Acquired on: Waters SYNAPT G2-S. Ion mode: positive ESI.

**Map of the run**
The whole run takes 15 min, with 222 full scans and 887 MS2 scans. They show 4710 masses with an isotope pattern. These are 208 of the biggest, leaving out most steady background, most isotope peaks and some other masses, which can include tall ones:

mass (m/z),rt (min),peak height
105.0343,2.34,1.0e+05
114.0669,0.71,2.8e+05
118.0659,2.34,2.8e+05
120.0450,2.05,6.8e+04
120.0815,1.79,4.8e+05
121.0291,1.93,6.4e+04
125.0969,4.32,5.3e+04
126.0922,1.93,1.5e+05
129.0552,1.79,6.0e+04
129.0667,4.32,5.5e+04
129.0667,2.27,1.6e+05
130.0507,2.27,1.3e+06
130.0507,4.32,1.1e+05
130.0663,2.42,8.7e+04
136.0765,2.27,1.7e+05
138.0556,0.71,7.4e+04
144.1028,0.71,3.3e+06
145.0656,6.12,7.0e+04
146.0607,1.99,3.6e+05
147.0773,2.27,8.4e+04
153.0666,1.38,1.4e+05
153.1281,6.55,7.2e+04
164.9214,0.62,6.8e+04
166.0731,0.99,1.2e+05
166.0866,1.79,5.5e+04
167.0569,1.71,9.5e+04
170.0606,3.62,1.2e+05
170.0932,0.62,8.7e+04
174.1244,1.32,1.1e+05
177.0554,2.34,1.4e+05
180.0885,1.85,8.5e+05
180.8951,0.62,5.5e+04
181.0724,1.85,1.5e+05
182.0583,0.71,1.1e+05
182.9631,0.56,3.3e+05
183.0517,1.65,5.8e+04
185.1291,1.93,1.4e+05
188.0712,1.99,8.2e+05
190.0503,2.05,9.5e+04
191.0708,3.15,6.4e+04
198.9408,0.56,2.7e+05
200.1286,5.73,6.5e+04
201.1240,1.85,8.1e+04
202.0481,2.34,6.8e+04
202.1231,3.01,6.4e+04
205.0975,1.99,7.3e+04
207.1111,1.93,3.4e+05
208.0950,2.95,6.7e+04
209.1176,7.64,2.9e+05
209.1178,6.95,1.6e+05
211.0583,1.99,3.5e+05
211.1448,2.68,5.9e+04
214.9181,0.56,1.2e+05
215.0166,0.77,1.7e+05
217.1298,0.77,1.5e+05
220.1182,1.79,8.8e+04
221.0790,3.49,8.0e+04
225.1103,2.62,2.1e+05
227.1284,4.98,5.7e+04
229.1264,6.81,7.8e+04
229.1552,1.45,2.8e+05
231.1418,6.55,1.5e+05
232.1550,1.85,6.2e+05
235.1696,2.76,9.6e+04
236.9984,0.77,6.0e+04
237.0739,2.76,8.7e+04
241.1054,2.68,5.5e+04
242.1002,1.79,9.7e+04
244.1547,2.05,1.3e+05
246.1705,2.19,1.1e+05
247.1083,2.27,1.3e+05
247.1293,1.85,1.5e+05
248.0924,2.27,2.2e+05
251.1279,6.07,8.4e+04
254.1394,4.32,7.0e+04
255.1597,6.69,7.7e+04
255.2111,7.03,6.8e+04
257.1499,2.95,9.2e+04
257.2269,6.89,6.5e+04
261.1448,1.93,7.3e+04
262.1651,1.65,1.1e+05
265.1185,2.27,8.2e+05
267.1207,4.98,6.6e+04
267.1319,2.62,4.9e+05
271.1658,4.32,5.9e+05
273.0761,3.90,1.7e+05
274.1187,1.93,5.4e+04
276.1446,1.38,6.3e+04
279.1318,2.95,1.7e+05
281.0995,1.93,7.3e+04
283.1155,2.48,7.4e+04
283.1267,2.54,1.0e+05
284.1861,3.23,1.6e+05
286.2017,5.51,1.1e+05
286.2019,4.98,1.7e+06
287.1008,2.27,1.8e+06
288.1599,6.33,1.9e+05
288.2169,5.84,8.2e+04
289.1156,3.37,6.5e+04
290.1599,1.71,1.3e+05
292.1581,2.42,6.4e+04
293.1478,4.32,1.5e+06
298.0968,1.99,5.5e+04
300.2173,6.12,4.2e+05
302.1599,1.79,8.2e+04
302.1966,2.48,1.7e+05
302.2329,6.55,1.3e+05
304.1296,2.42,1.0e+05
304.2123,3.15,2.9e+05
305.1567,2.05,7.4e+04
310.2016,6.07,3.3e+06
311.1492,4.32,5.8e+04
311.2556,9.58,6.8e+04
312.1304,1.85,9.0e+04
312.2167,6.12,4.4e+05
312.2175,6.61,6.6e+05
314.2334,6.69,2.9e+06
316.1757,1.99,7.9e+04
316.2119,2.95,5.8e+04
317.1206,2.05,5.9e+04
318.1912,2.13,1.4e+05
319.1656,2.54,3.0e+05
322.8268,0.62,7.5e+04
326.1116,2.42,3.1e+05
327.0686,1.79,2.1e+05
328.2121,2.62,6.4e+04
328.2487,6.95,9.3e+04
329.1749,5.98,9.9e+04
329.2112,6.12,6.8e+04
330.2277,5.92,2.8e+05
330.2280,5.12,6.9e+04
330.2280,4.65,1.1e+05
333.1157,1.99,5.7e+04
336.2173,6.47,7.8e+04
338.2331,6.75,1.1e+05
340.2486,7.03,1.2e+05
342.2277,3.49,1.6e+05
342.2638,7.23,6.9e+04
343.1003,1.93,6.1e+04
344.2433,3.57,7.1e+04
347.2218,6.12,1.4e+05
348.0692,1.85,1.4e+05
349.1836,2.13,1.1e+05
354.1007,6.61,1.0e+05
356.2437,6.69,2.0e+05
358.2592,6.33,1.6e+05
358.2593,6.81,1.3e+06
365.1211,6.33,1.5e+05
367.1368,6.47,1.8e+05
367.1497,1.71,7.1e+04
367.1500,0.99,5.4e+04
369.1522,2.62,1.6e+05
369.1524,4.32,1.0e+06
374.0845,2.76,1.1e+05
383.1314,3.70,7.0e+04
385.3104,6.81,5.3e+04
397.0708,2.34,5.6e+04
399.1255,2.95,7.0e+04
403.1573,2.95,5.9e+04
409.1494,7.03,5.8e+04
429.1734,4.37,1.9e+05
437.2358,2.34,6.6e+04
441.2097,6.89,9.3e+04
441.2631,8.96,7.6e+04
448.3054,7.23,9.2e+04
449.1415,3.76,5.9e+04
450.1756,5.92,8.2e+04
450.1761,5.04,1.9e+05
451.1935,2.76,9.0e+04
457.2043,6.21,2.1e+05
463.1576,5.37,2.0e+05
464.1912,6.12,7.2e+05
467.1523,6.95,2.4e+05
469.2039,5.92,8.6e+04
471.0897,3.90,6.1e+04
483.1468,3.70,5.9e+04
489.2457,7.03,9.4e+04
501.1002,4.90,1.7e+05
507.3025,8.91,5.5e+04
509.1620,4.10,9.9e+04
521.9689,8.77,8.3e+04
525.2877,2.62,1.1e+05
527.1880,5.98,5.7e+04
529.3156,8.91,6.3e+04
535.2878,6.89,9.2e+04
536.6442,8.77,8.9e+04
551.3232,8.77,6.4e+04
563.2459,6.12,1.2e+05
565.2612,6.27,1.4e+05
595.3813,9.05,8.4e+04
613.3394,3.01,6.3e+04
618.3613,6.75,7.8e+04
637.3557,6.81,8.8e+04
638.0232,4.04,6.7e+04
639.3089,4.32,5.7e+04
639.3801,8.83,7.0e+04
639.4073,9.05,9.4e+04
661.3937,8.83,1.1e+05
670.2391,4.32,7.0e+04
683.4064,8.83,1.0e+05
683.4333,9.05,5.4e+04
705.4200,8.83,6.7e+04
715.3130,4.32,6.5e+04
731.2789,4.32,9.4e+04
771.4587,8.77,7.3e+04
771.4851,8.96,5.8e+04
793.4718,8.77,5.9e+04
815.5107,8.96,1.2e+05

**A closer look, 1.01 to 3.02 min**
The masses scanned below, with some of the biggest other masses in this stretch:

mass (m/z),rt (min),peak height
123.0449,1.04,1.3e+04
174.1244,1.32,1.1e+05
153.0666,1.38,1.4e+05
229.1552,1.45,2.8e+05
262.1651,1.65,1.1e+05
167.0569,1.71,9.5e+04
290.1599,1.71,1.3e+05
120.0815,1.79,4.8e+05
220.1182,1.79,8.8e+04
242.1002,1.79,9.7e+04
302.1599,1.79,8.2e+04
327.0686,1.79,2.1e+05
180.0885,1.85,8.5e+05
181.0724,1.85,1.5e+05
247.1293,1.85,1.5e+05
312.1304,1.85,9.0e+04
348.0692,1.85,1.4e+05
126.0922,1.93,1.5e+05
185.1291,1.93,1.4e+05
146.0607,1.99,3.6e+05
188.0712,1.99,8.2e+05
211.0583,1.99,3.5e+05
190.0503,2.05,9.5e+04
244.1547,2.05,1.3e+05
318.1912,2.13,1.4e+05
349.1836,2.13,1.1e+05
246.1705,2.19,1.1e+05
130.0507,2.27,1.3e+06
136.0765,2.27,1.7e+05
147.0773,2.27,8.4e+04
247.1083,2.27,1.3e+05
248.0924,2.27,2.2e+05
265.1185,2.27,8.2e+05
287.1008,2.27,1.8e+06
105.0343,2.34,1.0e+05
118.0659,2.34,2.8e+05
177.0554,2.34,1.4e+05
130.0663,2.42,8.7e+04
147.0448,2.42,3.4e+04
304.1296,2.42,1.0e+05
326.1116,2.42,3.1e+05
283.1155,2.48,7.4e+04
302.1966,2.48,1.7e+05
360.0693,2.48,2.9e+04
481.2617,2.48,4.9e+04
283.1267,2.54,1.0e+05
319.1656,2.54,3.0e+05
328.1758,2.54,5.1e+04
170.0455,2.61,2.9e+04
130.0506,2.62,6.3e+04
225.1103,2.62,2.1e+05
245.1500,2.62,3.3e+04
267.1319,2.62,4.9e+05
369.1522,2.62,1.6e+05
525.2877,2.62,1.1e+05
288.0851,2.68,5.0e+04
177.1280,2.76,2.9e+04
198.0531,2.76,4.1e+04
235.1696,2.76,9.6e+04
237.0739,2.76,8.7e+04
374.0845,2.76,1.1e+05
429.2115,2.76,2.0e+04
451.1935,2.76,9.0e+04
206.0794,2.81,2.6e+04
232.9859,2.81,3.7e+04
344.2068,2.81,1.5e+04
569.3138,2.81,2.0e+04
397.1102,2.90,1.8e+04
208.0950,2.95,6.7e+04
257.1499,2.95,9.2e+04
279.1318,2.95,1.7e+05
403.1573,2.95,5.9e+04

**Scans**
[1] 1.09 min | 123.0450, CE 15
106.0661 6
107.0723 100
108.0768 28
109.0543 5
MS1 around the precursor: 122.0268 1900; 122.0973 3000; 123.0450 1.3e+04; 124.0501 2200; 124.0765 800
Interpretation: Tentative composition C7H7O2+. May be an in-source fragment. Some main peaks are unassigned, so the spectrum may be mixed.

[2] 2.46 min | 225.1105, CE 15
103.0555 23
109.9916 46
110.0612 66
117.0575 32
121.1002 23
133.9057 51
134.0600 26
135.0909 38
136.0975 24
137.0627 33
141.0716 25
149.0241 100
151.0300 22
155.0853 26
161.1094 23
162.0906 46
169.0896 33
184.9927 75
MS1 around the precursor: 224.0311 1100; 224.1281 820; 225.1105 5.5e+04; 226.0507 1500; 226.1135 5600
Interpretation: Formula: undetermined. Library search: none.

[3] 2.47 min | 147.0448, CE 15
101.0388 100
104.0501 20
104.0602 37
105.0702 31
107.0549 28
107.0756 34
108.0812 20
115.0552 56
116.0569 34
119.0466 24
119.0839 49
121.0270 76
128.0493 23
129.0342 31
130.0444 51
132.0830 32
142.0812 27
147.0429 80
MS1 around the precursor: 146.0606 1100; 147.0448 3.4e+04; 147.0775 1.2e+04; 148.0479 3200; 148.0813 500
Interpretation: Ion formula C9H7O2+; adduct and structure open. This scan alone may not settle the call. Some main peaks are unassigned, so the spectrum may be mixed.

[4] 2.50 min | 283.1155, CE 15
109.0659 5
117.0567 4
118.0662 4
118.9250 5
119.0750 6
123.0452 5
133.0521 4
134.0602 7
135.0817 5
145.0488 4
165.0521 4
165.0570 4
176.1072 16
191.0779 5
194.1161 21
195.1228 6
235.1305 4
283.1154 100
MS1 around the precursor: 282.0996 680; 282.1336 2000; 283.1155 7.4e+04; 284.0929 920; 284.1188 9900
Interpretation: Fragments with one fitting formula: 118.0662 C8H8N+, 109.0659 C7H9O+. Formula: undetermined. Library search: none.

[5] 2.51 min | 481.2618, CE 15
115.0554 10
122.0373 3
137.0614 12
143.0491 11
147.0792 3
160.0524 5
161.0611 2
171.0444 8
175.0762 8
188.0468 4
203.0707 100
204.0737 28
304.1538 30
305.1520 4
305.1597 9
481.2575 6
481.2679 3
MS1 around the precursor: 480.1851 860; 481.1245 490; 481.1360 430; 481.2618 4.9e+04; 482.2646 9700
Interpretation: [M+Na]+ of C20H42O11; a weak lead is decaethylene glycol, OCCOCCOCCOCCOCCOCCOCCOCCOCCOCCO or something close to it. This ion alone may not settle the call. (p = 0.69).
Annotated peaks:
  115.0554 C9H7+
  143.0491 C10H7O+
  171.0444 C11H7O2+
  175.0762 C11H11O2+
  203.0707 C12H11O3+
  481.2575 precursor
  481.2679 precursor

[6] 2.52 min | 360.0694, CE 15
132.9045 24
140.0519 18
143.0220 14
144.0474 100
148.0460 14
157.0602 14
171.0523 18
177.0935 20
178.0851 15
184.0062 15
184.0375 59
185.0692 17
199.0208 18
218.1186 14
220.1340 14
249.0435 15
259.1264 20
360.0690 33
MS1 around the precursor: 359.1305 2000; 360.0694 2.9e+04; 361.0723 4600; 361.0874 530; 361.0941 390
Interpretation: Losses from the precursor: C6H8O6 to 184.0375. Formula: undetermined. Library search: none.

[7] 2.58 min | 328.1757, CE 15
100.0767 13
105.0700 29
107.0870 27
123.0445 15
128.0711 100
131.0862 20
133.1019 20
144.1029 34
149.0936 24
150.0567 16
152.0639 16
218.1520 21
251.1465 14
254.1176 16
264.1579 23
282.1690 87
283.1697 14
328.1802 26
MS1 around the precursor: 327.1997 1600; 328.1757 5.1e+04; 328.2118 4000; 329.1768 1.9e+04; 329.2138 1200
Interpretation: Tentative composition C16H26NO6+. This scan alone may not settle the call. (p = 0.71).
Annotated peaks:
  100.0767 C5H10NO+
  105.0700 C8H9+
  107.0870 C8H11+
  123.0445 C7H7O2+
  128.0711 C6H10NO2+
  131.0862 C10H11+
  133.1019 C10H13+
  144.1029 C7H14NO2+
  264.1579 C15H22NO3+
  282.1690 C15H24NO4+

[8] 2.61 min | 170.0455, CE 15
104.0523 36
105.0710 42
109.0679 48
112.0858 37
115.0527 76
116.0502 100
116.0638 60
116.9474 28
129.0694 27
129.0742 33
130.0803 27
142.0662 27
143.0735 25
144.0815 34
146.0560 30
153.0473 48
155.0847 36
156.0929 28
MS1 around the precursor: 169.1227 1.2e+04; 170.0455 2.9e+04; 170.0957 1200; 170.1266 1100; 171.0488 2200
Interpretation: Tentative composition C7H8NO4+. This scan alone may not settle the call. Some main peaks are unassigned, so the spectrum may be mixed.

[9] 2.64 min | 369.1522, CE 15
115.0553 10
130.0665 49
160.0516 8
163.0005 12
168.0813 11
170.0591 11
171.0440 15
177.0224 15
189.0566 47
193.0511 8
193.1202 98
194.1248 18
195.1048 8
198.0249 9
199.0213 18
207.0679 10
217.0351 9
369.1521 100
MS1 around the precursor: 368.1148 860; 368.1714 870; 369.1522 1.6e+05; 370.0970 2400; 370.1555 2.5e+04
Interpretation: Tentative composition C16H26NaO8+. This scan alone may not settle the call.

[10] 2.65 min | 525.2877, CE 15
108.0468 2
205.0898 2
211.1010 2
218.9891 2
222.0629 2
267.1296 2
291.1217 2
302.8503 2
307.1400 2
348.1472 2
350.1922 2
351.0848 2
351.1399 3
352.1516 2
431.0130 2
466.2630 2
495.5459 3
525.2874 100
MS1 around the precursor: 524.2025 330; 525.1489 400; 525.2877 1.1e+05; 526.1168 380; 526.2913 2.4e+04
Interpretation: Tentative composition C22H46NaO12+. This ion alone may not settle the call.

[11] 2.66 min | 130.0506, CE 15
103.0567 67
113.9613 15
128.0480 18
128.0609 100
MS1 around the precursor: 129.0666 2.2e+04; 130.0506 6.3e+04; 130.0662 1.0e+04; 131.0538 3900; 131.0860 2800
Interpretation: Tentative composition C5H8NO3+. This scan alone may not settle the call.

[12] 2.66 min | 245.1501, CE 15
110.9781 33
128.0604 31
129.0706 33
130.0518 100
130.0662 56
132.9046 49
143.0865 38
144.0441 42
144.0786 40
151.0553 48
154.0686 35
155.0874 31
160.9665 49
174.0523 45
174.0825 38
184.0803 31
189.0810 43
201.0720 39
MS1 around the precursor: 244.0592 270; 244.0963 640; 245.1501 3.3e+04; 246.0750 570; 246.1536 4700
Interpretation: Tentative composition C11H21N2O4+. This ion alone may not settle the call. Some main peaks are unassigned, so the spectrum may be mixed.

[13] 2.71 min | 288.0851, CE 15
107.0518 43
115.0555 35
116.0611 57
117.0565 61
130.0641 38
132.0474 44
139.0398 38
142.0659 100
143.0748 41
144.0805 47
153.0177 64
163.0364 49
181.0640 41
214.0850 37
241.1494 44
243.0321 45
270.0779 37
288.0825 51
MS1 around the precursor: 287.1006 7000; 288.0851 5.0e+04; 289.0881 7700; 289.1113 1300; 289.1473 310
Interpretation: Losses from the precursor: C2H2O3 to 214.0850. Fragments with one fitting formula: 142.0659 C10H8N+, 115.0555 C9H7+. Formula: undetermined. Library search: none.

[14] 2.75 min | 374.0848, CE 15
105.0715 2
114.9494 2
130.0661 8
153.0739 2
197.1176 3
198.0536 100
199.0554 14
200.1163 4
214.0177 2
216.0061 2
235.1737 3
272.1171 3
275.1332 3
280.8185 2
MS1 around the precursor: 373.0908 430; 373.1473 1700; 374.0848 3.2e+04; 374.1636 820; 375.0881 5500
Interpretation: Losses from the precursor: C6H8O6 to 198.0536. Fragments with one fitting formula: 130.0661 C9H8N+. Formula: undetermined. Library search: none.

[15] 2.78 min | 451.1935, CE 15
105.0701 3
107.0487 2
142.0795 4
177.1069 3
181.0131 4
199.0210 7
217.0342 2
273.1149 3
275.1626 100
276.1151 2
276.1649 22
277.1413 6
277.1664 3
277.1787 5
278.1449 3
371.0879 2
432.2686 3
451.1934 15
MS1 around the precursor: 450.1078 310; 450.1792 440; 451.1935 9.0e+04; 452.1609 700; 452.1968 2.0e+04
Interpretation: Likely formula C21H32O9 ([M+Na]+, ion C21H32NaO9+). (p = 0.86).
Annotated peaks:
  199.0210 C6H8NaO6+
  275.1626 C15H24NaO3+
  451.1934 precursor

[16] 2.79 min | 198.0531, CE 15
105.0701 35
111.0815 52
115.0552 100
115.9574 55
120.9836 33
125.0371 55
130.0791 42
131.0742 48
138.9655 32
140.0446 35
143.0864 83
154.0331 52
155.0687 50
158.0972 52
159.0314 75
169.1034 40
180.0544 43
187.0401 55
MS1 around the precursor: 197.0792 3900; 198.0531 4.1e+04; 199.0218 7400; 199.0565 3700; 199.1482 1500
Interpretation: Ion formula C10H9NNaO2+; adduct and structure open. This ion alone may not settle the call. Some main peaks are unassigned, so the spectrum may be mixed.

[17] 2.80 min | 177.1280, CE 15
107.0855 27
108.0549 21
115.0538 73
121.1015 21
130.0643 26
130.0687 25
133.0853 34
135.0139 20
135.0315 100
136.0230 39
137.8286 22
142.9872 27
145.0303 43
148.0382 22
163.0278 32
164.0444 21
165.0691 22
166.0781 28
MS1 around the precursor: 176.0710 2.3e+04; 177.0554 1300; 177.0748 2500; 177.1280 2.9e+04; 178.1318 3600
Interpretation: Tentative composition C12H17O+. May be an in-source fragment. Some main peaks are unassigned, so the spectrum may be mixed.

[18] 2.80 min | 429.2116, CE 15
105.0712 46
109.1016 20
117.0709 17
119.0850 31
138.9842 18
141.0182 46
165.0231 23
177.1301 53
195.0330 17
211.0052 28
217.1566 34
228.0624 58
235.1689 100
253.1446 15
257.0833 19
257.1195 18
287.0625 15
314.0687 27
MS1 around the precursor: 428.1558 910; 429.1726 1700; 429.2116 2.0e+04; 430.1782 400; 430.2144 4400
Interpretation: Elutes with scan 15, and together they fit one molecule, C21H32O9, as [M+Na]+ there and [M+H]+ here. The ion is then C21H33O9+.

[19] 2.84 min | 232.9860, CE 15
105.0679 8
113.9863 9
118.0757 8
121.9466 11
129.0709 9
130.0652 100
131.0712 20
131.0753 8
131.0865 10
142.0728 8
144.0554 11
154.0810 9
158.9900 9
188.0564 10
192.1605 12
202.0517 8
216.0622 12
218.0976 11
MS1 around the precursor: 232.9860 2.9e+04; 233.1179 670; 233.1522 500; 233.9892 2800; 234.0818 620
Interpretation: Formula: undetermined. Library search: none.

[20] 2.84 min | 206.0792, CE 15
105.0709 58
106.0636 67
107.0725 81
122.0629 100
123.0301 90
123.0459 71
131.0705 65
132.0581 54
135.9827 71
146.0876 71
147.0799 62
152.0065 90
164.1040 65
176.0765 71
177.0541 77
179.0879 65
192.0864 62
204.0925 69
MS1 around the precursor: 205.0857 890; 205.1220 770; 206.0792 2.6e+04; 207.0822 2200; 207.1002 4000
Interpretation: Tentative composition C11H12NO3+. This spectrum alone may not be enough to confirm it. Some main peaks are unassigned, so the spectrum may be mixed.

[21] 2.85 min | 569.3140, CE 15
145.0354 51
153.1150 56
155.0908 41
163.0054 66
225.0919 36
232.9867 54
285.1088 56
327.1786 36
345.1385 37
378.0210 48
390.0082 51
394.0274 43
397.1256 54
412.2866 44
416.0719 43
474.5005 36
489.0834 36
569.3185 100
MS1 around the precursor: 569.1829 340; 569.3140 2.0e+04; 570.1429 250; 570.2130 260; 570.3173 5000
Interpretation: Tentative composition C24H50NaO13+. This ion alone may not settle the call. Some main peaks are unassigned, so the spectrum may be mixed.

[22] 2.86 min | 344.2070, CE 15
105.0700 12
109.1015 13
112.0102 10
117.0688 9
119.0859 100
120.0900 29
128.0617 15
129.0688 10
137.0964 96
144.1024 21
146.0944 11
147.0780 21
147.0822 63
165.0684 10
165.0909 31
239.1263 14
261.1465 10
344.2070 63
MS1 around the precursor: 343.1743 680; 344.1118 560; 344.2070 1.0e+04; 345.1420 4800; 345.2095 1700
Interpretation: A weak lead: CAR 10:2;O2, C17H29NO6, [M+H]+. This scan alone may not settle the call. (p = 0.57).
Annotated peaks:
  105.0700 C8H9+
  109.1015 C8H13+
  117.0688 C9H9+
  119.0859 C9H11+
  129.0688 C10H9+
  137.0964 C9H13O+
  144.1024 C7H14NO2+
  165.0909 C10H13O2+
  239.1263 C13H19O4+
  261.1465 C16H21O3+
  344.2070 precursor

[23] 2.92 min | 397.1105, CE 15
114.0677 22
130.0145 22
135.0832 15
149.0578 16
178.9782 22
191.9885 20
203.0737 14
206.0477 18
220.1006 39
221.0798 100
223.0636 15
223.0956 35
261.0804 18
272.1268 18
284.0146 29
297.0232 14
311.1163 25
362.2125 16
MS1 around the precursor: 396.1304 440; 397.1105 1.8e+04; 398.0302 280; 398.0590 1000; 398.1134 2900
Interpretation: Losses from the precursor: C6H8O6 to 221.0798. Formula: undetermined. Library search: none.

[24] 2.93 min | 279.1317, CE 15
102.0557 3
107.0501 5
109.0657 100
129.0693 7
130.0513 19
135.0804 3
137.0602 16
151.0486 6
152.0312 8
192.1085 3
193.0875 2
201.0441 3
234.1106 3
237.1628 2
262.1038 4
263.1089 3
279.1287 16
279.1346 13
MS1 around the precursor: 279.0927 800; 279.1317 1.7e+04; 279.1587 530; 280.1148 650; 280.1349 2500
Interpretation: Likely formula C12H20N2O4 ([M+Na]+, ion C12H20N2NaO4+). (p = 0.90). Class: Carboxylic acids and derivatives. This scan alone may not settle the call.
Chance of each structure for C12H20N2O4 [M+Na]+:
  C=CCCCCC(=O)NC(CCC(N)=O)C(=O)O (in silico) 0.12
  N(2)-[(2E)-3-methylhex-2-enoyl]-glutamine, CCCC(C)=CC(=O)NC(CCC(N)=O)C(=O)O 0.04
  not listed 0.84
Annotated peaks:
  107.0501 C7H7O+
  109.0657 C7H9O+
  129.0693 C10H9+
  130.0513 C5H8NO3+
  137.0602 C8H9O2+
  151.0486 C5H8N2NaO2+
  152.0312 C5H7NNaO3+
  279.1287 precursor
  279.1346 precursor

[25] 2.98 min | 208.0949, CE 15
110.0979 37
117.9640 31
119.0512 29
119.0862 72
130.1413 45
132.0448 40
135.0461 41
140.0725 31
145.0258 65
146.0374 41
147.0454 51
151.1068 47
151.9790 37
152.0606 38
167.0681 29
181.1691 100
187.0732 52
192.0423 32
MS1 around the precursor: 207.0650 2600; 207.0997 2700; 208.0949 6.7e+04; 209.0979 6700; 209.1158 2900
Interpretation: Tentative composition C11H14NO3+. This spectrum alone may not be enough to confirm it. Some main peaks are unassigned, so the spectrum may be mixed.

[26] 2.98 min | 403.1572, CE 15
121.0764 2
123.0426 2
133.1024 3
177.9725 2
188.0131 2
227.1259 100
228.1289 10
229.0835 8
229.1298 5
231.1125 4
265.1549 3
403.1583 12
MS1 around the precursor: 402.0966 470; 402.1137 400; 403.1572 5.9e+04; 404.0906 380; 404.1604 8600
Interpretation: Likely formula C16H28O10 ([M+Na]+, ion C16H28NaO10+). (p = 0.76).
Annotated peaks:
  227.1259 C10H20NaO4+
  403.1583 precursor

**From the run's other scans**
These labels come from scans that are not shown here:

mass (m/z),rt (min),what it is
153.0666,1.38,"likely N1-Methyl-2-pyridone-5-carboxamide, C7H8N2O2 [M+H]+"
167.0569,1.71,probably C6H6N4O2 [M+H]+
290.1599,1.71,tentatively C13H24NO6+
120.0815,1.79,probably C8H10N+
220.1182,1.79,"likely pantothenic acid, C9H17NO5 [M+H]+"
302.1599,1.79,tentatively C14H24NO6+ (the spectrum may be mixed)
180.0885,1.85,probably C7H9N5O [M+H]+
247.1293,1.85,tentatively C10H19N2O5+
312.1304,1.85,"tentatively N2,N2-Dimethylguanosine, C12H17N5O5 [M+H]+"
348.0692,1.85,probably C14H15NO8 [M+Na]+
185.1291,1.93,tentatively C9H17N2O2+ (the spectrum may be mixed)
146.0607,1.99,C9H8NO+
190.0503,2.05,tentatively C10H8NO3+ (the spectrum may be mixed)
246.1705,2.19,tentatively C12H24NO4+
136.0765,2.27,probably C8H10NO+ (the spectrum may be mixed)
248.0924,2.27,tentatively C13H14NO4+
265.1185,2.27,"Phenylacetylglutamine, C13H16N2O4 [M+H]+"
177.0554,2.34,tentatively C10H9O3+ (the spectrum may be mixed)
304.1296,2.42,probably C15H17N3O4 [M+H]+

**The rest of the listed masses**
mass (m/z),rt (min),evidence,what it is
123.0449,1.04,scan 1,tentatively C7H7O2+ (the spectrum may be mixed)
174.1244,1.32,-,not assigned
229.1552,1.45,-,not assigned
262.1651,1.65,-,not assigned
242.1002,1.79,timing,probably [M+Na]+ of the molecule that gives 220.1182 (likely pantothenic acid)
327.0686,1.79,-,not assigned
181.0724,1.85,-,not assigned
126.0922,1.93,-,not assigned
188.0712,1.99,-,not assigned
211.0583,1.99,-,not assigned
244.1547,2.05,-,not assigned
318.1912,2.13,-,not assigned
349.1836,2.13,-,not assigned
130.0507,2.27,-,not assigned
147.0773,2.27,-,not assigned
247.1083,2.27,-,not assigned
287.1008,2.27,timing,probably [M+Na]+ of the molecule that gives 265.1185 (Phenylacetylglutamine)
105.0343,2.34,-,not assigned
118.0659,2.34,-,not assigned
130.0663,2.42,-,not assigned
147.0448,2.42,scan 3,probably C9H7O2+ (the spectrum may be mixed)
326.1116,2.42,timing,probably [M+Na]+ of the molecule that gives 304.1296 (C15H17N3O4)
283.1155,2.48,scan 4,not assigned
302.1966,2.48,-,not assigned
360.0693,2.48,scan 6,not assigned
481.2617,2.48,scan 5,"tentatively decaethylene glycol or an isomer, C20H42O11 [M+Na]+, usually a lab contaminant"
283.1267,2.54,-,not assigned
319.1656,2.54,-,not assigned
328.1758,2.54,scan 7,tentatively C16H26NO6+
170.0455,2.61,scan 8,tentatively C7H8NO4+ (the spectrum may be mixed)
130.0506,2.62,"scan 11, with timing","C5H8NO3+, probably an in-source fragment of the molecule that gives 245.1500 (tentatively C11H21N2O4+)"
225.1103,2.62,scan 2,not assigned
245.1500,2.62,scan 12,tentatively C11H21N2O4+ (the spectrum may be mixed)
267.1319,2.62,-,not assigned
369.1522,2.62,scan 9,tentatively C16H26NaO8+
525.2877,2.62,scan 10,"tentatively C22H46NaO12+, in a PEG-type series, so probably a contaminant"
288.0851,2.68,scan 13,not assigned
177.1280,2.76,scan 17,tentatively C12H17O+ (the spectrum may be mixed)
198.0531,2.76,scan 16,probably C10H9NNaO2+ (the spectrum may be mixed)
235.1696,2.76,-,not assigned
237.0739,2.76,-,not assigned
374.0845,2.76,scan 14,not assigned
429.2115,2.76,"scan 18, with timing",probably [M+H]+ of the molecule that gives 451.1935 (C21H32O9)
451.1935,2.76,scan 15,probably C21H32O9 [M+Na]+
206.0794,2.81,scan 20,tentatively C11H12NO3+ (the spectrum may be mixed)
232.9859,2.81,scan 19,not assigned
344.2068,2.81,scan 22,"tentatively CAR 10:2;O2, C17H29NO6 [M+H]+"
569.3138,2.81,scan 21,"tentatively C24H50NaO13+ (the spectrum may be mixed), in a PEG-type series, so probably a contaminant"
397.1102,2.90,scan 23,not assigned
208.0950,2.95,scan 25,tentatively C11H14NO3+ (the spectrum may be mixed)
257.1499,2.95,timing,probably [M+H]+ of the molecule that gives 279.1318 (C12H20N2O4)
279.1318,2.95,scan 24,probably C12H20N2O4 [M+Na]+
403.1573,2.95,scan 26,probably C16H28O10 [M+Na]+

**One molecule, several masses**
- At 1.79 min, 2 masses probably come from one molecule, likely pantothenic acid (C9H17NO5): 220.1182 [M+H]+ and 242.1002 [M+Na]+.
- At 2.27 min, 2 masses probably come from one molecule, Phenylacetylglutamine (C13H16N2O4): 265.1185 [M+H]+ and 287.1008 [M+Na]+.
- At 2.42 min, 2 masses probably come from one molecule, C15H17N3O4: 304.1296 [M+H]+ and 326.1116 [M+Na]+.
- At 2.76 min, 2 masses probably come from one molecule, C21H32O9: 451.1935 [M+Na]+ and 429.2115 [M+H]+.
- At 2.95 min, 2 masses probably come from one molecule, C12H20N2O4: 279.1318 [M+Na]+ and 257.1499 [M+H]+.